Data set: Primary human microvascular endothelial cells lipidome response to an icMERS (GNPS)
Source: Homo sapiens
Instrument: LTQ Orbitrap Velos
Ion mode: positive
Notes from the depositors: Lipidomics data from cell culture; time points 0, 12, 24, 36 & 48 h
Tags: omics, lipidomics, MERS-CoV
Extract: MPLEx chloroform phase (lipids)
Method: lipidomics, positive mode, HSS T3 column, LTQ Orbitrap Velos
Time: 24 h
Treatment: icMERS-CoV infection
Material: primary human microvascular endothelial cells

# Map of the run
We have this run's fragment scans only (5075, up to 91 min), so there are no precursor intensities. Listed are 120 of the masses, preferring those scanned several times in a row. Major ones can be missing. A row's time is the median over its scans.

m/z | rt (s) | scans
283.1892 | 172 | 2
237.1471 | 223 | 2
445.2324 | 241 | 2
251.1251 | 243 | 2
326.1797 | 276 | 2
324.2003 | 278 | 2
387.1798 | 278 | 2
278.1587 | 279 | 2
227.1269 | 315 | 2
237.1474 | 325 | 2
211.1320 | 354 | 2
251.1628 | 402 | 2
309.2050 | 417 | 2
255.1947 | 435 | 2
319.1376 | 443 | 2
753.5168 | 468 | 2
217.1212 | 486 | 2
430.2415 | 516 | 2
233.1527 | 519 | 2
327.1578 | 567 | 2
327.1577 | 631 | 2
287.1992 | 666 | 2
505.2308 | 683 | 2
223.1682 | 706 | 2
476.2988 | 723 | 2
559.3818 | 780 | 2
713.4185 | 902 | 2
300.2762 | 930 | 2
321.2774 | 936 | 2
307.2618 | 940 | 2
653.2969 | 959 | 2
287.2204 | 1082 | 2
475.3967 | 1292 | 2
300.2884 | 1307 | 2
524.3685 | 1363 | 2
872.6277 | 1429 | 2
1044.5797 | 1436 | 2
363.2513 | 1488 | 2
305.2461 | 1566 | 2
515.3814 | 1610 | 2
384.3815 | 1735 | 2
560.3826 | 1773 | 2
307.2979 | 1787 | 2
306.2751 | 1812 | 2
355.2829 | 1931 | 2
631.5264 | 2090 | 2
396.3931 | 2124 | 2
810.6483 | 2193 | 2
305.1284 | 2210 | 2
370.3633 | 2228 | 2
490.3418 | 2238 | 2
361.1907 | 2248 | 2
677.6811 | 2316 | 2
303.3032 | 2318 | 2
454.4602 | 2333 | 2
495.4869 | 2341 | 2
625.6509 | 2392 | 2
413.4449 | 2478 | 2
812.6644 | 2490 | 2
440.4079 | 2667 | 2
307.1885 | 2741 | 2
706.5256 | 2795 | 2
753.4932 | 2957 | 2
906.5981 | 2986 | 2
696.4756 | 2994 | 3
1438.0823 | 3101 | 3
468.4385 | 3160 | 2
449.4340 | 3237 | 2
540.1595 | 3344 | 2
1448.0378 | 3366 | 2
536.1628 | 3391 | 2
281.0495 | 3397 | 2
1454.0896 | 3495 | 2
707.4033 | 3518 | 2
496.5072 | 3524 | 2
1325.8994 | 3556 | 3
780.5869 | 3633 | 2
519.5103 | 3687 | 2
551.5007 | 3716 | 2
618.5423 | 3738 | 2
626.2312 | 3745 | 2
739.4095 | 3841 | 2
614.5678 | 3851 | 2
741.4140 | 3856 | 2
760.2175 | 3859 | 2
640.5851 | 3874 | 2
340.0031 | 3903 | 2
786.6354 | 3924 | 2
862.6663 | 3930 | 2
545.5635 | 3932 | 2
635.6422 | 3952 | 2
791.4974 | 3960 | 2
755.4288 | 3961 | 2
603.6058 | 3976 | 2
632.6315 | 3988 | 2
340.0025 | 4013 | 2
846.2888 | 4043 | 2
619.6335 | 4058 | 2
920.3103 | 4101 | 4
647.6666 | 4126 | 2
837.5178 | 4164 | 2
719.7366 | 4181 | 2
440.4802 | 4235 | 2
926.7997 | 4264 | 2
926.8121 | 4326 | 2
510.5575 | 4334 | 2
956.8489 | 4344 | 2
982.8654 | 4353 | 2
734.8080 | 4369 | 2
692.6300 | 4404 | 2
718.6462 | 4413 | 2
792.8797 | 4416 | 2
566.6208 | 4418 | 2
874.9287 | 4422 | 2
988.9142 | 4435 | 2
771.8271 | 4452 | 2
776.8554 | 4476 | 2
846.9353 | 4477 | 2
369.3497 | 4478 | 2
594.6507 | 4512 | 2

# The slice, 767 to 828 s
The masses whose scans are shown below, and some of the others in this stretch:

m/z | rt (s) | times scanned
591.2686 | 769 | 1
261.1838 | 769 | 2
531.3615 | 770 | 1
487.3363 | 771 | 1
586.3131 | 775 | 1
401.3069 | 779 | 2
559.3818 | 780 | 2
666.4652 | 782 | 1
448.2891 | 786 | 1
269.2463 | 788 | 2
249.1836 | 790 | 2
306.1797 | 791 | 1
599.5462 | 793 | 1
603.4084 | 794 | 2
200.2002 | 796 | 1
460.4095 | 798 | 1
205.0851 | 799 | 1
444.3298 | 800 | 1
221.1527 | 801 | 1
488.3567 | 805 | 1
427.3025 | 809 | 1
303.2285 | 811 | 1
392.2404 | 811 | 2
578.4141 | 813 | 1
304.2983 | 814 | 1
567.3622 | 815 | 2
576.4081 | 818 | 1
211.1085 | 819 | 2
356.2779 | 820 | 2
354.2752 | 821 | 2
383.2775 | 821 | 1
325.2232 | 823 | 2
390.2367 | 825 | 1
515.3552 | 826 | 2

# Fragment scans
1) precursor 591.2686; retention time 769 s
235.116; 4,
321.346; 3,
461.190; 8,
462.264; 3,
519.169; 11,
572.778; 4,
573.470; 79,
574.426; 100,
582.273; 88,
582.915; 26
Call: Ion formula probably C36H40NaO6+. This ion alone may not settle the call. Some main peaks are unassigned, so the spectrum may be mixed.

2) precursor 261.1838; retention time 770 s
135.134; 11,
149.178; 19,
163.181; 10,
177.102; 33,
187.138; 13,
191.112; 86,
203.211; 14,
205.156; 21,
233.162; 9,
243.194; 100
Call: Ion formula probably C17H25O2+. A better scan would help confirm this. Some main peaks are unassigned, so the spectrum may be mixed.

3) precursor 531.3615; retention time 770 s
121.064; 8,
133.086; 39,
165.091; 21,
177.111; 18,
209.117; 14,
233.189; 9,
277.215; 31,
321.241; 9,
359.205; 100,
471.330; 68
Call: Ion formula probably C27H51N2O8+. Estimated probability 0.58.
Chance of each structure for C27H47NO8 [M+NH4]+: 0.20 CC(C)(C)CC(C)(C)c1ccc(OCCOCCOCCOCCOCCOCCOC(N)=O)cc1 (in silico) | 0.80 other
Peak formulas, by exact mass: m/z 471.330 C26H47O7+ | m/z 359.205 C18H31O7+ | m/z 321.241 C20H33O3+ | m/z 277.215 C18H29O2+ | m/z 233.189 C16H25O+ | m/z 209.117 C12H17O3+ | m/z 165.091 C10H13O2+ | m/z 121.064 C8H9O+

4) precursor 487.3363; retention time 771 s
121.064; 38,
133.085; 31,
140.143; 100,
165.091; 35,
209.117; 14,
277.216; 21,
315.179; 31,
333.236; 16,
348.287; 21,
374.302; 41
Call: By mass alone: 140.143 C9H18N+, 133.085 C6H13O3+, 121.064 C8H9O+. Ranked ion formulas (unconfirmed): C25H47N2O7+, score 0.16. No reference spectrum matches.

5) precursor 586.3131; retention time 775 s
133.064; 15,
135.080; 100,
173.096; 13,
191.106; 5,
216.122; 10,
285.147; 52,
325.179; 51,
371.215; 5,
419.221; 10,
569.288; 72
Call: Ion formula C36H44NO6+; adduct and structure open. Estimated probability 0.98. Class: Benzene and substituted derivatives.
Peak formulas, by exact mass: m/z 569.288 C36H41O6+ | m/z 419.221 C27H31O4+ | m/z 325.179 C21H25O3+ | m/z 285.147 C18H21O3+ | m/z 216.122 C10H18NO4+ | m/z 191.106 C12H15O2+ | m/z 173.096 C12H13O+ | m/z 135.080 C9H11O+ | m/z 133.064 C9H9O+

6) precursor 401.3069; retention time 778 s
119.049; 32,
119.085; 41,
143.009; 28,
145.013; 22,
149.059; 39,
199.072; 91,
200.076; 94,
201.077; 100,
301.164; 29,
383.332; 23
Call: By mass alone: 119.085 C9H11+. No confident formula. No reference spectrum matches.

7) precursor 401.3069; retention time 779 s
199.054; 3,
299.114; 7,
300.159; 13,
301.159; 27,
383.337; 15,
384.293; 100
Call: Ion formula probably C22H42NO5+. The selected precursor is its M+1 isotope peak.

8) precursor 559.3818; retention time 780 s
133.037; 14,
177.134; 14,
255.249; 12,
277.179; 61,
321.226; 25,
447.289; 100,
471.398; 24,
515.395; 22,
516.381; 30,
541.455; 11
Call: Ion formula C30H55O9+; adduct and structure open. A better scan would help confirm this. Some main peaks are unassigned, so the spectrum may be mixed.

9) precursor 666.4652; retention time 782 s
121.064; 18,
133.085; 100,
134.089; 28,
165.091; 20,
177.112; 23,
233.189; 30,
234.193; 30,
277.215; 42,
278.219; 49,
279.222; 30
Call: By mass alone: 133.085 C6H13O3+, 121.064 C8H9O+. Ranked ion formulas (unconfirmed): C36H64N3O8+, score 0.30. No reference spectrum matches.

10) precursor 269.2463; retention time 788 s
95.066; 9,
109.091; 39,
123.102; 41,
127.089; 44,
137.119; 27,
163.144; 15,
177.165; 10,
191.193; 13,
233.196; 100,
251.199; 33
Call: Ion formula C17H33O2+; adduct and structure open. A better scan would help confirm this. Some main peaks are unassigned, so the spectrum may be mixed.

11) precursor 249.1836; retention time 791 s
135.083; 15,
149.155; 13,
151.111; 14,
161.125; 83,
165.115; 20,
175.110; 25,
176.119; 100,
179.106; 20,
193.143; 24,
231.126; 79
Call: Ion formula probably C16H25O2+. Some main peaks are unassigned, so the spectrum may be mixed.

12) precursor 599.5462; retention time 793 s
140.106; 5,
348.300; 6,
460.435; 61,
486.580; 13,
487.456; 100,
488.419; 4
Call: Ion formula C35H67N8+; adduct and structure open. A better scan would help confirm this.

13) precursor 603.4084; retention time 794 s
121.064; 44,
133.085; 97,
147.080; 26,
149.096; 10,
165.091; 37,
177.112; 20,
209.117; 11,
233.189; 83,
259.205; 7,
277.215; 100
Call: Tentatively Igepal CA, CC(C)(C)CC(C)(C)c1ccc(OCCOCCOCCOCCOCCOCCOCCOCCOCCO)cc1 (C32H58O10, [M+H]+). Estimated probability 0.51.
Chance of each structure for C32H58O10 [M+H]+: 0.51 Igepal CA, CC(C)(C)CC(C)(C)c1ccc(OCCOCCOCCOCCOCCOCCOCCOCCOCCO)cc1 | 0.49 other
Peak formulas, by exact mass: m/z 277.215 C18H29O2+ | m/z 259.205 C18H27O+ | m/z 233.189 C16H25O+ | m/z 209.117 C12H17O3+ | m/z 177.112 C8H17O4+ | m/z 165.091 C10H13O2+ | m/z 149.096 C10H13O+ | m/z 147.080 C10H11O+ | m/z 133.085 C6H13O3+ | m/z 121.064 C8H9O+

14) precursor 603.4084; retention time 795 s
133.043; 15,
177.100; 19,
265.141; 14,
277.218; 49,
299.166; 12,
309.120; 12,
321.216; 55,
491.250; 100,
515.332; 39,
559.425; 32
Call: Ion formula C32H59O10+; adduct and structure open. A better scan would help confirm this. Some main peaks are unassigned, so the spectrum may be mixed.

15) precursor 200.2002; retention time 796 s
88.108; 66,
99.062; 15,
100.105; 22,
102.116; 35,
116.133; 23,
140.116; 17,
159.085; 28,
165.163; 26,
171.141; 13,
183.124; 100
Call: Ion formula probably C12H26NO+. Some main peaks are unassigned, so the spectrum may be mixed.

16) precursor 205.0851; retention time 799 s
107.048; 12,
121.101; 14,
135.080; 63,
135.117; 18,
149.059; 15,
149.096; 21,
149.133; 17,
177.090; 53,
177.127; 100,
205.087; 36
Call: Ion formula probably C12H13O3+. Estimated probability 0.71.
Peak formulas, by exact mass: m/z 205.087 C12H13O3+ (precursor) | m/z 177.090 C11H13O2+ | m/z 149.096 C10H13O+ | m/z 149.059 C9H9O2+ | m/z 135.080 C9H11O+ | m/z 121.101 C9H13+ | m/z 107.048 C7H7O+

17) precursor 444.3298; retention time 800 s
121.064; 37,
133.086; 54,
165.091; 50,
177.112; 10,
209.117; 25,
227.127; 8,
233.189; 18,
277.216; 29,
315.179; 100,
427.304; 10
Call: [M+NH4]+ of C24H42O6, probably CC(C)(C)CC(C)(C)c1ccc(OCCOCCOCCOCCOCCO)cc1. Estimated probability 0.71.
Chance of each structure for C24H42O6 [M+NH4]+: 0.71 CC(C)(C)CC(C)(C)c1ccc(OCCOCCOCCOCCOCCO)cc1 | 0.04 CCCCCC(C)(C)c1ccc(OCCOCCOCCOCCOCCO)cc1 | 0.25 other
Peak formulas, by exact mass: m/z 427.304 C24H43O6+ | m/z 315.179 C16H27O6+ (*c1ccc(OCCOCCOCCOCCOCCO)cc1) | m/z 233.189 C16H25O+ (*CCOc1ccc(C(C)(C)CC(C)(C)C)cc1) | m/z 227.127 C12H19O4+ | m/z 209.117 C12H17O3+ | m/z 165.091 C10H13O2+ | m/z 121.064 C8H9O+

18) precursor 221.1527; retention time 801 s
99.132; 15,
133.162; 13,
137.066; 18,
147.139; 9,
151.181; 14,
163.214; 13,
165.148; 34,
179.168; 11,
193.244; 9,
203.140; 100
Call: Ion formula probably C14H21O2+.

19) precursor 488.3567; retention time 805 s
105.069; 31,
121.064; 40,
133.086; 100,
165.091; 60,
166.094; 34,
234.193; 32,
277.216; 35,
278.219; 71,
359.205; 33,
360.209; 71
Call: [M+NH4]+ of C26H46O7; a weak lead is CC(C)(C)CC(C)(C)c1ccc(OCCOCCOCCOCCOCCOCCO)cc1 or something close to it. Estimated probability 0.52.
Chance of each structure for C26H46O7 [M+NH4]+: 0.40 CC(C)(C)CC(C)(C)c1ccc(OCCOCCOCCOCCOCCOCCO)cc1 | 0.60 other
Peak formulas, by exact mass: m/z 359.205 C18H31O7+ | m/z 165.091 C10H13O2+ | m/z 121.064 C8H9O+ | m/z 105.069 C8H9+

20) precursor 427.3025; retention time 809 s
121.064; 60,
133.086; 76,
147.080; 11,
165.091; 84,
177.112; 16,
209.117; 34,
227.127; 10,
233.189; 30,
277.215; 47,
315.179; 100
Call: Tentatively CC(C)(C)CC(C)(C)c1ccc(OCCOCCOCCOCCOCCO)cc1 (C24H42O6, [M+H]+). Estimated probability 0.69. Class: Benzene and substituted derivatives.
Chance of each structure for C24H42O6 [M+H]+: 0.69 CC(C)(C)CC(C)(C)c1ccc(OCCOCCOCCOCCOCCO)cc1 | 0.04 CCCCCC(C)(C)c1ccc(OCCOCCOCCOCCOCCO)cc1 | 0.27 other
Peak formulas, by exact mass: m/z 315.179 C16H27O6+ | m/z 277.215 C18H29O2+ | m/z 233.189 C16H25O+ | m/z 227.127 C12H19O4+ | m/z 209.117 C12H17O3+ | m/z 165.091 C10H13O2+ | m/z 147.080 C10H11O+ | m/z 121.064 C8H9O+

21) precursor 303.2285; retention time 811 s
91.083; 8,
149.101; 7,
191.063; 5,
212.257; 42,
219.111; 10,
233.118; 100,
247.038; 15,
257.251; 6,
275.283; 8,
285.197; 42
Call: Ion formula C18H32NaO2+; adduct and structure open. This ion alone may not settle the call. Some main peaks are unassigned, so the spectrum may be mixed.

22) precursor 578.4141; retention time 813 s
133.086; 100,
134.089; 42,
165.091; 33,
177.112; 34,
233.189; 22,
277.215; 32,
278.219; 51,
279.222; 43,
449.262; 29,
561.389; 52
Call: Neutral losses: NH3 to 561.389. By mass alone: 133.086 C6H13O3+. No confident formula. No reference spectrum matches.

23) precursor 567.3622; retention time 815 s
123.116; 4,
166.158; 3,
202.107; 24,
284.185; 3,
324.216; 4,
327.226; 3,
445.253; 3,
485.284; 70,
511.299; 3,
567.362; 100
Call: Likely formula C30H50N2O8 ([M+H]+, ion C30H51N2O8+). Estimated probability 0.74.
Peak formulas, by exact mass: m/z 567.362 C30H51N2O8+ (precursor) | m/z 511.299 C26H43N2O8+ | m/z 485.284 C24H41N2O8+ | m/z 327.226 C17H31N2O4+ | m/z 324.216 C18H30NO4+ | m/z 284.185 C15H26NO4+ | m/z 202.107 C9H16NO4+ | m/z 123.116 C9H15+

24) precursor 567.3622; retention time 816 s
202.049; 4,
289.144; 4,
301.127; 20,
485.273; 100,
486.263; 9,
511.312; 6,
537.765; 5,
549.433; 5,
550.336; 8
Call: Ion formula probably C30H51N2O8+. A better scan would help confirm this.

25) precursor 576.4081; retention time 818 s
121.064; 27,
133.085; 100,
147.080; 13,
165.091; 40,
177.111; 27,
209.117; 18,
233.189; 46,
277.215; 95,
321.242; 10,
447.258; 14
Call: Tentatively Anapoe-X-114, CC(C)(C)CC(C)(C)c1ccc(OCCOCCOCCOCCOCCOCCOCCOCCO)cc1 (C30H54O9, [M+NH4]+). Estimated probability 0.61. Class: Benzene and substituted derivatives.
Chance of each structure for C30H54O9 [M+NH4]+: 0.61 Anapoe-X-114, CC(C)(C)CC(C)(C)c1ccc(OCCOCCOCCOCCOCCOCCOCCOCCO)cc1 | 0.39 other
Peak formulas, by exact mass: m/z 447.258 C22H39O9+ | m/z 277.215 C18H29O2+ | m/z 233.189 C16H25O+ | m/z 209.117 C12H17O3+ | m/z 177.111 C8H17O4+ | m/z 165.091 C10H13O2+ | m/z 147.080 C10H11O+ | m/z 133.085 C6H13O3+ | m/z 121.064 C8H9O+

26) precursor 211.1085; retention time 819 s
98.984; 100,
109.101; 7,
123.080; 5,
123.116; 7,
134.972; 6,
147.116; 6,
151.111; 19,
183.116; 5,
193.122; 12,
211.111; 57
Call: By mass alone: 147.116 C11H15+, 123.116 C9H15+, 123.080 C8H11O+, 109.101 C8H13+. Ranked ion formulas (unconfirmed): C8H20O4P+, score 0.20; C13H16NaO+, score 0.10. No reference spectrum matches.

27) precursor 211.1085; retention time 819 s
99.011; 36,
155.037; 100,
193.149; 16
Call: Ion formula probably C8H20O4P+. Some main peaks are unassigned, so the spectrum may be mixed.

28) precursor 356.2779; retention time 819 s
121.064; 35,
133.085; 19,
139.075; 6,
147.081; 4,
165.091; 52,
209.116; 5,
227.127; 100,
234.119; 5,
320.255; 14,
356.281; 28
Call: Tentatively CC(C)(C)CC(C)(C)c1ccc(OCCOCCOCCO)cc1 (C20H34O4, [M+NH4]+). Estimated probability 0.52. Class: Benzene and substituted derivatives.
Chance of each structure for C20H34O4 [M+NH4]+: 0.52 CC(C)(C)CC(C)(C)c1ccc(OCCOCCOCCO)cc1 | 0.06 CCCCCC(C)(C)c1ccc(OCCOCCOCCO)cc1 | 0.42 other
Peak formulas, by exact mass: m/z 356.281 C20H38NO4+ (precursor) | m/z 227.127 C12H19O4+ | m/z 165.091 C10H13O2+ | m/z 147.081 C10H11O+ | m/z 139.075 C8H11O2+ | m/z 121.064 C8H9O+

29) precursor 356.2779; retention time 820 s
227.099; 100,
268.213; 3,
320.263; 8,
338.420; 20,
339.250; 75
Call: Ion formula C20H38NO4+; adduct and structure open. A better scan would help confirm this. Some main peaks are unassigned, so the spectrum may be mixed.

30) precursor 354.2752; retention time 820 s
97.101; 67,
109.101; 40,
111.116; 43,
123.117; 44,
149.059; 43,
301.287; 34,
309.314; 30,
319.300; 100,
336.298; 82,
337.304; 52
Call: By mass alone: 123.117 C9H15+, 111.116 C8H15+, 109.101 C8H13+, 97.101 C7H13+. No confident formula. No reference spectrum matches.

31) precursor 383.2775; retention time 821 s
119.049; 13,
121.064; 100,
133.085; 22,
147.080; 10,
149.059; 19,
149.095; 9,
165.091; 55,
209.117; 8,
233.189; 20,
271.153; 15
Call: [M+H]+ of C22H38O5, probably Triton X-45(n=4), CC(C)(C)CC(C)(C)c1ccc(OCCOCCOCCOCCO)cc1. Estimated probability 0.74. Class: Benzene and substituted derivatives.
Chance of each structure for C22H38O5 [M+H]+: 0.74 Triton X-45(n=4), CC(C)(C)CC(C)(C)c1ccc(OCCOCCOCCOCCO)cc1 | 0.26 other
Peak formulas, by exact mass: m/z 271.153 C14H23O5+ (*c1ccc(OCCOCCOCCOCCO)cc1) | m/z 233.189 C16H25O+ (*CCOc1ccc(C(C)(C)CC(C)(C)C)cc1) | m/z 209.117 C12H17O3+ | m/z 165.091 C10H13O2+ | m/z 149.095 C10H13O+ | m/z 149.059 C9H9O2+ | m/z 147.080 C10H11O+ | m/z 121.064 C8H9O+ | m/z 119.049 C8H7O+

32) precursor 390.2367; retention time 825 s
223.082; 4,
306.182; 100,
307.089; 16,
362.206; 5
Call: Ion formula probably C21H32N3O4+. Estimated probability 0.62.
Peak formulas, by exact mass: m/z 362.206 C19H28N3O4+ | m/z 306.182 C18H26O4+•

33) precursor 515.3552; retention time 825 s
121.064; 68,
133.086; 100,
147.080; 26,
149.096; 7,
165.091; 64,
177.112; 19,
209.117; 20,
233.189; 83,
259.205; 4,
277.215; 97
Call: Tentatively CC(C)(C)CC(C)(C)c1ccc(OCCOCCOCCOCCOCCOCCOCCO)cc1 (C28H50O8, [M+H]+). Estimated probability 0.67. Class: Benzene and substituted derivatives.
Chance of each structure for C28H50O8 [M+H]+: 0.67 CC(C)(C)CC(C)(C)c1ccc(OCCOCCOCCOCCOCCOCCOCCO)cc1 | 0.03 CCCCCCCCc1ccc(OCCOCCOCCOCCOCCOCCOCCO)cc1 | 0.30 other
Peak formulas, by exact mass: m/z 277.215 C18H29O2+ | m/z 259.205 C18H27O+ | m/z 233.189 C16H25O+ | m/z 209.117 C12H17O3+ | m/z 165.091 C10H13O2+ | m/z 149.096 C10H13O+ | m/z 147.080 C10H11O+ | m/z 121.064 C8H9O+

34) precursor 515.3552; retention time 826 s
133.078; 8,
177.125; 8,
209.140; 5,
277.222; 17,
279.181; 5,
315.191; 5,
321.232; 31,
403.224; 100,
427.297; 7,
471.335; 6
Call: Ion formula C28H51O8+; adduct and structure open. A better scan would help confirm this. Some main peaks are unassigned, so the spectrum may be mixed.

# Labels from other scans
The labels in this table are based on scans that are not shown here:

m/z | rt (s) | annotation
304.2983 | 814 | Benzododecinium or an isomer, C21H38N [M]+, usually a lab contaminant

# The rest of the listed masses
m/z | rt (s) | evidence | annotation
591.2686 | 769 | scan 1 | tentatively C36H40NaO6+ (the spectrum may be mixed)
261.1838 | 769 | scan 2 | tentatively C17H25O2+ (the spectrum may be mixed)
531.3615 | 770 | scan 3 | tentatively C27H51N2O8+
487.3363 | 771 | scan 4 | not assigned
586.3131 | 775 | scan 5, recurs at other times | C36H44NO6+ (perhaps background, or a peak's tail)
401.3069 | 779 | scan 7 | perhaps an isotope peak of C22H42NO5+
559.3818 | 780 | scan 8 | probably C30H55O9+ (the spectrum may be mixed)
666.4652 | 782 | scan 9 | not assigned
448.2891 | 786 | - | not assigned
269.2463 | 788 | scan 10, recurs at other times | probably C17H33O2+ (the spectrum may be mixed) (perhaps background, or a peak's tail)
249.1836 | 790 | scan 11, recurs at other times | tentatively C16H25O2+ (the spectrum may be mixed) (perhaps background, or a peak's tail)
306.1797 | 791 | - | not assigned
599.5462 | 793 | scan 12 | probably C35H67N8+
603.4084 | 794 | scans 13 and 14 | tentatively Igepal CA, C32H58O10 [M+H]+, usually a lab contaminant
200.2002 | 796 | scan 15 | tentatively C12H26NO+ (the spectrum may be mixed)
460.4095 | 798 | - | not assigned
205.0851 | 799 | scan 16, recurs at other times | tentatively C12H13O3+ (perhaps background, or a peak's tail)
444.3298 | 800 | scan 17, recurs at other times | likely CC(C)(C)CC(C)(C)c1ccc(OCCOCCOCCOCCOCCO)cc1, C24H42O6 [M+NH4]+, usually a lab contaminant (perhaps background, or a peak's tail)
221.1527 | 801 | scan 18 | tentatively C14H21O2+
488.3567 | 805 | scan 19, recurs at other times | tentatively CC(C)(C)CC(C)(C)c1ccc(OCCOCCOCCOCCOCCOCCO)cc1 or an isomer, C26H46O7 [M+NH4]+, usually a lab contaminant (perhaps background, or a peak's tail)
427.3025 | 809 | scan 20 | tentatively CC(C)(C)CC(C)(C)c1ccc(OCCOCCOCCOCCOCCO)cc1, C24H42O6 [M+H]+, usually a lab contaminant
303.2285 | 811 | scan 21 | probably C18H32NaO2+ (the spectrum may be mixed)
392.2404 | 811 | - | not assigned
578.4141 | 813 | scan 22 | not assigned
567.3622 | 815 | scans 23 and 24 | probably C30H50N2O8 [M+H]+
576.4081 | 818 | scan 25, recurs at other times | tentatively Anapoe-X-114, C30H54O9 [M+NH4]+, usually a lab contaminant (perhaps background, or a peak's tail)
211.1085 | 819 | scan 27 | tentatively C8H20O4P+ (the spectrum may be mixed)
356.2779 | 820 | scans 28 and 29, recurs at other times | tentatively CC(C)(C)CC(C)(C)c1ccc(OCCOCCOCCO)cc1, C20H34O4 [M+NH4]+, usually a lab contaminant (perhaps background, or a peak's tail)
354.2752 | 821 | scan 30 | not assigned
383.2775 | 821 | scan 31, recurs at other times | likely Triton X-45(n=4), C22H38O5 [M+H]+, usually a lab contaminant (perhaps background, or a peak's tail)
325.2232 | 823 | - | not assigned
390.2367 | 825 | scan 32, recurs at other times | tentatively C21H32N3O4+ (perhaps background, or a peak's tail)
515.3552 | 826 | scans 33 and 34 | tentatively CC(C)(C)CC(C)(C)c1ccc(OCCOCCOCCOCCOCCOCCOCCO)cc1, C28H50O8 [M+H]+, usually a lab contaminant